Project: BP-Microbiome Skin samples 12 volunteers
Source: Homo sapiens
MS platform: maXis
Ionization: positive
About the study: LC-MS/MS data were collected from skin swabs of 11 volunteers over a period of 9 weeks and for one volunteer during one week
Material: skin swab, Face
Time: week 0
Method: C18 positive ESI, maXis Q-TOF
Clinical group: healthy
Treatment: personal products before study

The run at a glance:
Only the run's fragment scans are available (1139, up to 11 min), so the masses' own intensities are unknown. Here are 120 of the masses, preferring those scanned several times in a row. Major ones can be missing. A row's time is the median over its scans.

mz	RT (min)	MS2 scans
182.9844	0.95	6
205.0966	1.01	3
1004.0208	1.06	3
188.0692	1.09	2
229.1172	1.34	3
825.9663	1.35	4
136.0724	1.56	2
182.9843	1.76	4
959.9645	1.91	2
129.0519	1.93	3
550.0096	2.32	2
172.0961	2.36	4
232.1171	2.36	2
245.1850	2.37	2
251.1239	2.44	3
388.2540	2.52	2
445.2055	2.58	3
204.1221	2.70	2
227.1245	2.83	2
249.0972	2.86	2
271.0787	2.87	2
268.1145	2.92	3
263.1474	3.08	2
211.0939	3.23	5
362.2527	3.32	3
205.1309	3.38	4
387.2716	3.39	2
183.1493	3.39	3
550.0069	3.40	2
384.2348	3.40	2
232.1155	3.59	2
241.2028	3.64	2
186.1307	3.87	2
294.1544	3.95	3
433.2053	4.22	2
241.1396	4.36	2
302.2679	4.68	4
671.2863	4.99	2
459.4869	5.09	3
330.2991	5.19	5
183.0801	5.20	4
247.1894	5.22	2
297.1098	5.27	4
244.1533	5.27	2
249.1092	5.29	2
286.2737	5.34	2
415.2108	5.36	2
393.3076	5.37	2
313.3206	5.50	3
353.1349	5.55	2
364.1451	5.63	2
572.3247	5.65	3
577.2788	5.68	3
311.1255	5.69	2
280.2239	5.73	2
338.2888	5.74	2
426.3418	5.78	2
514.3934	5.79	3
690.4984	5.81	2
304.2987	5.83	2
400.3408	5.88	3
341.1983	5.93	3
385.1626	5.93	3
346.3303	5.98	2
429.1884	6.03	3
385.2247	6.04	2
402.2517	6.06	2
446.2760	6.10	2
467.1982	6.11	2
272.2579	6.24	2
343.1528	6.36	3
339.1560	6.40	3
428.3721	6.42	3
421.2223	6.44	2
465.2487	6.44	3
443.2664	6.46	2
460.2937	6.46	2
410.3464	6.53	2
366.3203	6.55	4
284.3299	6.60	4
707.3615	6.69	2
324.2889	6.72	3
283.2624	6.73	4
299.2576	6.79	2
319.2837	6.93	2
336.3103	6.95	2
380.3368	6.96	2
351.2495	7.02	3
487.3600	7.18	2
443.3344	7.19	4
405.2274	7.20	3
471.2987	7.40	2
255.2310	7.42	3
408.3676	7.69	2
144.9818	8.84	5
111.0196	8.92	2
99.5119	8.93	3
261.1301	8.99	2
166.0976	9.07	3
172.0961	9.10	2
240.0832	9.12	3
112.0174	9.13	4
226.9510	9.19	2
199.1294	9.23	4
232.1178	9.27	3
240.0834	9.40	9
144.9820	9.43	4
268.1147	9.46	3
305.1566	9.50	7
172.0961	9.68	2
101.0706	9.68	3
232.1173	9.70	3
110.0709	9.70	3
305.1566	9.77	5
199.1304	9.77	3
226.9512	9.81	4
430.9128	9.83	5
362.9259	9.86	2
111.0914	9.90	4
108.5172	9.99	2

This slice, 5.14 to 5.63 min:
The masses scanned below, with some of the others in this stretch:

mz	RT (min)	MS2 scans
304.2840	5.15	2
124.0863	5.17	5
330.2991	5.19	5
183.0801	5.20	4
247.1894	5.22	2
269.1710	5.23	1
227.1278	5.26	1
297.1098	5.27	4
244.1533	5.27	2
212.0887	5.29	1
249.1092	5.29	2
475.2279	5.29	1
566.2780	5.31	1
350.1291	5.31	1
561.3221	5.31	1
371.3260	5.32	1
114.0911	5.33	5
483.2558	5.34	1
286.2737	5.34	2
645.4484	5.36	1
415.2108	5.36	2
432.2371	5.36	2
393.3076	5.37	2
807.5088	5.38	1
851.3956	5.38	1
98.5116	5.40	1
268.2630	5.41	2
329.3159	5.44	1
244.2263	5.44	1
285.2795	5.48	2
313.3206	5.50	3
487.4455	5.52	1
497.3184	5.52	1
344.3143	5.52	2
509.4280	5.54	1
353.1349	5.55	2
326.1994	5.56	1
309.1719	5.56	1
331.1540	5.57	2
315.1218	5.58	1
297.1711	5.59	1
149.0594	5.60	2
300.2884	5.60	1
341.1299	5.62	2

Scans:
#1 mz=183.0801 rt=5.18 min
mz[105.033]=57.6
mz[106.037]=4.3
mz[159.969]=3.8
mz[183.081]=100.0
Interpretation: [M+H]+ of C13H10O, probably Benzophenone, O=C(c1ccccc1)c1ccccc1. A better scan would help confirm this. Confidence 0.87.
Chance of each structure for C13H10O [M+H]+:
- Benzophenone, O=C(c1ccccc1)c1ccccc1 (0.87)
- not listed (0.13)
Peak assignments:
- 105.033: C7H5O+ benzoyl
- 183.081: precursor

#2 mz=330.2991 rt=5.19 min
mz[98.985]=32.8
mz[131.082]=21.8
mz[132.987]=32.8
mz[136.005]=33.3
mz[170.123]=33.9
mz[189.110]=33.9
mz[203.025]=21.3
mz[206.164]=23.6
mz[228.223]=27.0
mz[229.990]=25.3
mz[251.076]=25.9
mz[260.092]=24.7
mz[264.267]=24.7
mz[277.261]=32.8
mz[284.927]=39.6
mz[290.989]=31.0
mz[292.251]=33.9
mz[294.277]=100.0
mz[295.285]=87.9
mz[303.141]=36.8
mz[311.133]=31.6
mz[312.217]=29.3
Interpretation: Tentative composition C19H40NO3+. A better scan would help confirm this. Some main peaks are unassigned, so the spectrum may be mixed.

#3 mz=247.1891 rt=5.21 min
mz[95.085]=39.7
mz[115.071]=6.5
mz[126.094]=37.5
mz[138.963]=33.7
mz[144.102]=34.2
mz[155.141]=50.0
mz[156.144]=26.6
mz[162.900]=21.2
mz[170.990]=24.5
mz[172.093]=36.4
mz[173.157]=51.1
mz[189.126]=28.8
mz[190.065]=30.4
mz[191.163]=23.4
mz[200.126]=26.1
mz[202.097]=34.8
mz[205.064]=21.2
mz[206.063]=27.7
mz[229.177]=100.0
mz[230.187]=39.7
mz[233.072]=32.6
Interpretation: Ion formula C13H27O4+; adduct and structure open. Some main peaks are unassigned, so the spectrum may be mixed.

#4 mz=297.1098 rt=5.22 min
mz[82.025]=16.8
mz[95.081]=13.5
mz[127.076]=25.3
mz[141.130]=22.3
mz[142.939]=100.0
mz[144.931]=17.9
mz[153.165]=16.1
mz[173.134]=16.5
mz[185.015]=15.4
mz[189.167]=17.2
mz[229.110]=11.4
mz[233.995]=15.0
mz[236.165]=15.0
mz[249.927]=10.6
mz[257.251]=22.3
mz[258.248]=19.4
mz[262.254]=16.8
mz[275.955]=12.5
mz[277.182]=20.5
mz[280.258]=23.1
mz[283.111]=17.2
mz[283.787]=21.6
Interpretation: Tentative composition C13H17N2O6+. This spectrum alone may not be enough to confirm it. Some main peaks are unassigned, so the spectrum may be mixed.

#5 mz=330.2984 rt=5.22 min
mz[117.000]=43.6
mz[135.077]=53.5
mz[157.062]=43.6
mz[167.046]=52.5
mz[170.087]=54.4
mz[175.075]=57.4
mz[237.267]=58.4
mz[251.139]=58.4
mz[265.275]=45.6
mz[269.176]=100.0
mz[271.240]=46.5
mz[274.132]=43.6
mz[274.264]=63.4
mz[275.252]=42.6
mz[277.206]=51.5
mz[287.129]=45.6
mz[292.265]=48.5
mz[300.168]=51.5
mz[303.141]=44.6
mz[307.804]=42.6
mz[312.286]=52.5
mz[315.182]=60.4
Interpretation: Tentative composition C19H40NO3+. A better scan would help confirm this. Some main peaks are unassigned, so the spectrum may be mixed.

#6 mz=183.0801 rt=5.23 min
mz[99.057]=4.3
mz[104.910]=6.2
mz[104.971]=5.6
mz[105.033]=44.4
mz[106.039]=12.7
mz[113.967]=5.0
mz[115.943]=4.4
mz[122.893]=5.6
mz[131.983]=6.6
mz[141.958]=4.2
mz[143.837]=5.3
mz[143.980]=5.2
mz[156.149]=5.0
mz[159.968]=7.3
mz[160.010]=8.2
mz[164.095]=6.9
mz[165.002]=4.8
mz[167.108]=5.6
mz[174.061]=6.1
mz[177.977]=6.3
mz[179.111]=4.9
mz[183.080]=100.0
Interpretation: Ion formula C13H11O+; adduct and structure open. A better scan would help confirm this.

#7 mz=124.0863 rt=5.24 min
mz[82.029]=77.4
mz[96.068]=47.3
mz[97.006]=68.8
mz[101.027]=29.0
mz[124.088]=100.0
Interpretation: Tentative composition C6H10N3+. A better scan would help confirm this.

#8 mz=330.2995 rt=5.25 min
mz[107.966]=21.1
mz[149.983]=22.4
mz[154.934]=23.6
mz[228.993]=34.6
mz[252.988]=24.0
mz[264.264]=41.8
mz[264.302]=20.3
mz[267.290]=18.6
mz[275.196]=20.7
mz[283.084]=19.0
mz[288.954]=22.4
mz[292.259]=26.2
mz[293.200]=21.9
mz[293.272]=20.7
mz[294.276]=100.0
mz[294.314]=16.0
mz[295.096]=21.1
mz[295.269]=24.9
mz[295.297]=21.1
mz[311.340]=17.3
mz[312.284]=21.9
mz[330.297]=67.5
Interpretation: Tentative composition C19H40NO3+. Some main peaks are unassigned, so the spectrum may be mixed.

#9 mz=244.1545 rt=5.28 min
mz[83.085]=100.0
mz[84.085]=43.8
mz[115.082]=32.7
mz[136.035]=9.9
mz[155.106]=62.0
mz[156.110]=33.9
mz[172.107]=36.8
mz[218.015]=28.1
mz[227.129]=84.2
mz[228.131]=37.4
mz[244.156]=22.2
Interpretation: Tentative composition C12H22NO4+. Confidence 0.78.
Peak assignments:
- 83.085: C6H11+
- 155.106: C9H15O2+ (C3H7NO2 lost)
- 227.129: C12H19O4+ (NH3 lost)
- 244.156: precursor

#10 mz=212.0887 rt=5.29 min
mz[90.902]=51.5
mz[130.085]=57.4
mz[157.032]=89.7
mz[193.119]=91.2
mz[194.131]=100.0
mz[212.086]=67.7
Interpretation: Tentative composition C8H15NNaO4+. This ion alone may not settle the call. Some main peaks are unassigned, so the spectrum may be mixed.

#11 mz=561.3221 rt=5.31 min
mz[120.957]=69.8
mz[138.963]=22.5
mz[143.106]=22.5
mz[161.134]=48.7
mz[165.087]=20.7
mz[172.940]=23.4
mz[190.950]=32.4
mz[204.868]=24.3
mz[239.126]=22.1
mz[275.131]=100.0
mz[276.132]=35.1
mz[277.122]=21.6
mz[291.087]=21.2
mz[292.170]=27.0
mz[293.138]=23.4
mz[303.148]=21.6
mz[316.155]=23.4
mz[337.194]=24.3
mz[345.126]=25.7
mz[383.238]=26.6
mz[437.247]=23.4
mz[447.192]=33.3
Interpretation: Unknown.

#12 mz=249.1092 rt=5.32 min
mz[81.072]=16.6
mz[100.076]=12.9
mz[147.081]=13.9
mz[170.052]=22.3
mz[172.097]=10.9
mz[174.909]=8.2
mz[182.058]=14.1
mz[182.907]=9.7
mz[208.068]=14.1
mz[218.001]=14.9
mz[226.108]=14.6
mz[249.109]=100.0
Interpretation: Tentative composition C12H18NaO4+. This ion alone may not settle the call.

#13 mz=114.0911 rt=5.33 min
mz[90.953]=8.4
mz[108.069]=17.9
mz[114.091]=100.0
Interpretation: Ion formula C6H12NO+; adduct and structure open. A better scan would help confirm this.

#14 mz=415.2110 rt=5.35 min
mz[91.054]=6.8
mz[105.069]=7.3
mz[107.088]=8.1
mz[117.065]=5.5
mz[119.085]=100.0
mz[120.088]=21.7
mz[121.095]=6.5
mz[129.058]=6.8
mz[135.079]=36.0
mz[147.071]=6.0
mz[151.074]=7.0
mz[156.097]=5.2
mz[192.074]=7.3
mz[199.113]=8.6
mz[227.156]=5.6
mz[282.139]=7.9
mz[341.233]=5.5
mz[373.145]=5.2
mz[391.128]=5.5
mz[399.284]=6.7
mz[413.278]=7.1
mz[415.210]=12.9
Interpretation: Likely formula C24H30O6 ([M+H]+, ion C24H31O6+). Confidence 0.80.
Peak assignments:
- 91.054: C7H7+
- 105.069: C8H9+
- 119.085: C9H11+
- 135.079: C9H11O+
- 199.113: C14H15O+
- 415.210: precursor

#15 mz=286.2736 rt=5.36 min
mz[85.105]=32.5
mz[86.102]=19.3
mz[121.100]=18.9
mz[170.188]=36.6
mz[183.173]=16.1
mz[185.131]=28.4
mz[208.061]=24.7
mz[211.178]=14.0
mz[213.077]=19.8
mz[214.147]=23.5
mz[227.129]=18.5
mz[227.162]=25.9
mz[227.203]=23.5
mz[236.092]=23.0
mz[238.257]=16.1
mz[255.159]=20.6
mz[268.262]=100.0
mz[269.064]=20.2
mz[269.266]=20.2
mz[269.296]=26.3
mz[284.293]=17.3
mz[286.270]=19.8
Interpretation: Tentative composition C17H36NO2+. Some main peaks are unassigned, so the spectrum may be mixed.

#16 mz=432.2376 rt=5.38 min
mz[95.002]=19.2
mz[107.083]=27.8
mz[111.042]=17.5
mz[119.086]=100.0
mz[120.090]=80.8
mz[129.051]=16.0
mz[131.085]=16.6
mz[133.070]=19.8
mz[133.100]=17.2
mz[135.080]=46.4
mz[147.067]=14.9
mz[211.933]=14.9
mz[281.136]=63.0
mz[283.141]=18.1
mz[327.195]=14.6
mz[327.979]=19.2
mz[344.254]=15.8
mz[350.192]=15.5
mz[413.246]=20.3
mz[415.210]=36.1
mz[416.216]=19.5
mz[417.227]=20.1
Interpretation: Elutes with scan 14, and together they fit one molecule, C24H30O6, as [M+H]+ there and [M+NH4]+ here. That would make the ion C24H34NO6+.
Peak assignments:
- 111.042: C6H7O2+
- 119.086: C9H11+
- 131.085: C10H11+
- 133.100: C10H13+
- 135.080: C9H11O+
- 281.136: C15H21O5+
- 327.195: C21H27O3+
- 415.210: C24H31O6+ (NH3 lost)

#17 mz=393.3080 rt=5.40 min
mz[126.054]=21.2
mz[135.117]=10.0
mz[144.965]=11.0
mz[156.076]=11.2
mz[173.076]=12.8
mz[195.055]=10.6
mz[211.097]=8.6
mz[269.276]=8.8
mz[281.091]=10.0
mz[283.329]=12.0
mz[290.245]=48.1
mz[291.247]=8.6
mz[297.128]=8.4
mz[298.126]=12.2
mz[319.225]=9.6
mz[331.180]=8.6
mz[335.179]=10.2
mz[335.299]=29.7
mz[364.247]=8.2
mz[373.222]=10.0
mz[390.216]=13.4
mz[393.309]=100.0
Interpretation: Tentative composition C21H42N2NaO3+. This ion alone may not settle the call.

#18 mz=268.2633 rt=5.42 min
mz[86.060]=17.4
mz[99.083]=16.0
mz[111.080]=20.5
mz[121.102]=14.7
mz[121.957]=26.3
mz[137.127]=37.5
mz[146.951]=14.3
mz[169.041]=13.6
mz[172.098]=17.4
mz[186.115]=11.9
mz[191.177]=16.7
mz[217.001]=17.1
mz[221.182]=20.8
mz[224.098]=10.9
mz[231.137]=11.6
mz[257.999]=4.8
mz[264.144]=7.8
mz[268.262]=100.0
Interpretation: Tentative composition C17H34NO+. A better scan would help confirm this.

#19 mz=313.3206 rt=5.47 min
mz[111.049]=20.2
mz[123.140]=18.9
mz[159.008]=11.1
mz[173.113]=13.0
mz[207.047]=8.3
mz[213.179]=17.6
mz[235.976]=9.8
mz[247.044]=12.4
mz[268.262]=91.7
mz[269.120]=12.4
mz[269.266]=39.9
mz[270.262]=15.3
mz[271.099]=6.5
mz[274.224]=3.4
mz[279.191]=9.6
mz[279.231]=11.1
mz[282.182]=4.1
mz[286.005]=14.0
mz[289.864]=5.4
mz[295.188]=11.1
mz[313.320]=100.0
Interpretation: Tentative composition C19H41N2O+. A better scan would help confirm this.

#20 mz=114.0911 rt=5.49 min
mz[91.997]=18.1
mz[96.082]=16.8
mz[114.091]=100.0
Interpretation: Ion formula C6H12NO+; adduct and structure open. A better scan would help confirm this.

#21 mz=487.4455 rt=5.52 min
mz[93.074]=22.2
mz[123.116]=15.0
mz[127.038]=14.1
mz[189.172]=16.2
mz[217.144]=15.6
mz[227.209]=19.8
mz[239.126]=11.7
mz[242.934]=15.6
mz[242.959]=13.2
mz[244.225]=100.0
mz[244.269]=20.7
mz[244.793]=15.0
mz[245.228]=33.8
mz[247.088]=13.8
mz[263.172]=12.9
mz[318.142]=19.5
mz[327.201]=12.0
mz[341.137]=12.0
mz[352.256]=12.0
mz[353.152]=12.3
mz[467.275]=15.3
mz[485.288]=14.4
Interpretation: Ion formula C28H59N2O4+; adduct and structure open. A better scan would help confirm this. Some main peaks are unassigned, so the spectrum may be mixed.

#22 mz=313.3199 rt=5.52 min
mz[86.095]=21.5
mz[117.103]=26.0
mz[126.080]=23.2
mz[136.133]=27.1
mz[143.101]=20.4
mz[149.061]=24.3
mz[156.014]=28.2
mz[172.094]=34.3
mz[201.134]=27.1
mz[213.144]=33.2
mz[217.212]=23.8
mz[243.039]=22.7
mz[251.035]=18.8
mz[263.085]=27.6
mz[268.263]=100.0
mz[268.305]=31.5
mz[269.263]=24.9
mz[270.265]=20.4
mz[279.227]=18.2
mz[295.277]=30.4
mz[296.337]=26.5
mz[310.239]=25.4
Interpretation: Neutral losses: C2H7N to 268.263. Fragments with one fitting formula: 117.103 C5H13N2O+.

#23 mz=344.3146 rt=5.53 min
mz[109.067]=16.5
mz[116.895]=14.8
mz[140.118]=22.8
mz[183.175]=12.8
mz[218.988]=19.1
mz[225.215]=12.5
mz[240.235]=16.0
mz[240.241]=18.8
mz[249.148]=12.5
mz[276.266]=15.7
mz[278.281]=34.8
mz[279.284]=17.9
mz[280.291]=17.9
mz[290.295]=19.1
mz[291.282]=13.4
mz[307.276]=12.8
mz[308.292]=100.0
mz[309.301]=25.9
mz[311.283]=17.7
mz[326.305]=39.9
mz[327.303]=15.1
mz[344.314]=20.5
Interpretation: Tentative composition C20H42NO3+.

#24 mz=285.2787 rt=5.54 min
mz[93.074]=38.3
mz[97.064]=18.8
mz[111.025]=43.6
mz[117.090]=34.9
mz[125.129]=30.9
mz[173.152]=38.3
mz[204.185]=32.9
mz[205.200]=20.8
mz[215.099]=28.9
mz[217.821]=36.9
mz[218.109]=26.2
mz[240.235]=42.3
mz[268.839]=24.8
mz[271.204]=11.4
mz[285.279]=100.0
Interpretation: Tentative composition C18H37O2+. A better scan would help confirm this. Some main peaks are unassigned, so the spectrum may be mixed.

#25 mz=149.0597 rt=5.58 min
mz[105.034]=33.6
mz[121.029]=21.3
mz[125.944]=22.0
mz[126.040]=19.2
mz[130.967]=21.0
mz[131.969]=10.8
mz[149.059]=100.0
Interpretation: Likely formula C9H8O2 ([M+H]+, ion C9H9O2+).

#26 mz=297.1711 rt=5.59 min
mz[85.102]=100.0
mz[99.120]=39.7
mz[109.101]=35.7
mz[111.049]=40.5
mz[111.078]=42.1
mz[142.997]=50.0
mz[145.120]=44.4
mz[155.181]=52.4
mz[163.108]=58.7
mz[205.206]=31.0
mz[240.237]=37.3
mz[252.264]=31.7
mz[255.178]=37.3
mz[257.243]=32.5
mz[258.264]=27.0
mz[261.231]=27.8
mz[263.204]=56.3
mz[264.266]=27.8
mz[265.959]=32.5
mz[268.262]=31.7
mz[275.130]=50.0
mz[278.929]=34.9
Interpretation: Fragments with one fitting formula: 142.997 C5H3O5+, 85.102 C6H13+.

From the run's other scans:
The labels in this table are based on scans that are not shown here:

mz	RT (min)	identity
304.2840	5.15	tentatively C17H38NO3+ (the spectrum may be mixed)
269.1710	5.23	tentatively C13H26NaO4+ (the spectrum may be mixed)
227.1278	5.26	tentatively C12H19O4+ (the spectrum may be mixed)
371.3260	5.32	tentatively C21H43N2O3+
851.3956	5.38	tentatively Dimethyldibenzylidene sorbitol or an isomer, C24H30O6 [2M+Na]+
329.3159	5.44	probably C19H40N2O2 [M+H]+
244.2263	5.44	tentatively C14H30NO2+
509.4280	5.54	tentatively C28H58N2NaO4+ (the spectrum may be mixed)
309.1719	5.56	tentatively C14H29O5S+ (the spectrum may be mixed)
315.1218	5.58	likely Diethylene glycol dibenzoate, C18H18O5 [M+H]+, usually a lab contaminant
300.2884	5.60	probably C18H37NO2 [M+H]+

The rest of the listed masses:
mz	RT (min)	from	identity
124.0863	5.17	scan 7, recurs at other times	tentatively C6H10N3+ (perhaps background, or a peak's tail)
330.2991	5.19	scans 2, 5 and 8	tentatively C19H40NO3+ (the spectrum may be mixed)
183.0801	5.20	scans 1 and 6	likely Benzophenone, C13H10O [M+H]+, usually a lab contaminant
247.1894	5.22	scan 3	probably C13H27O4+ (the spectrum may be mixed)
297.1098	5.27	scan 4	tentatively C13H17N2O6+ (the spectrum may be mixed)
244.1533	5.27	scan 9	tentatively C12H22NO4+
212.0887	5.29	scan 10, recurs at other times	tentatively C8H15NNaO4+ (the spectrum may be mixed) (perhaps background, or a peak's tail)
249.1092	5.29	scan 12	tentatively C12H18NaO4+
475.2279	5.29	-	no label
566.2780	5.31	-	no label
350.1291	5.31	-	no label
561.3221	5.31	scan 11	no label
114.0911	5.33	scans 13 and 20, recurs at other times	probably C6H12NO+ (perhaps background, or a peak's tail)
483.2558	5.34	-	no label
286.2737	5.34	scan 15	tentatively C17H36NO2+ (the spectrum may be mixed)
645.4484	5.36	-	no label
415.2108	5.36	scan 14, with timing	probably [M+H]+ of the molecule that gives 851.3956 (tentatively Dimethyldibenzylidene sorbitol or an isomer)
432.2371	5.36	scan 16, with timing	probably [M+NH4]+ of the molecule that gives 851.3956 (tentatively Dimethyldibenzylidene sorbitol or an isomer)
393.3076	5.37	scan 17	tentatively C21H42N2NaO3+
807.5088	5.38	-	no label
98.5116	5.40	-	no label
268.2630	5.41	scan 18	tentatively C17H34NO+
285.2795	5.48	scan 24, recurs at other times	tentatively C18H37O2+ (the spectrum may be mixed) (perhaps background, or a peak's tail)
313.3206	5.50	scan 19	tentatively C19H41N2O+
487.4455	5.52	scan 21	probably C28H59N2O4+ (the spectrum may be mixed)
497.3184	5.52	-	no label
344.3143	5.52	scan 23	tentatively C20H42NO3+
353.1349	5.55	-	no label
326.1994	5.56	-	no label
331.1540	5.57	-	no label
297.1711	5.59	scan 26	no label
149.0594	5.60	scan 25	probably C9H8O2 [M+H]+
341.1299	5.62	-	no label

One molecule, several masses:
- At 5.38 min, 3 masses probably come from one molecule, tentatively Dimethyldibenzylidene sorbitol or an isomer (C24H30O6): 851.3956 [2M+Na]+, 415.2108 [M+H]+ and 432.2371 [M+NH4]+.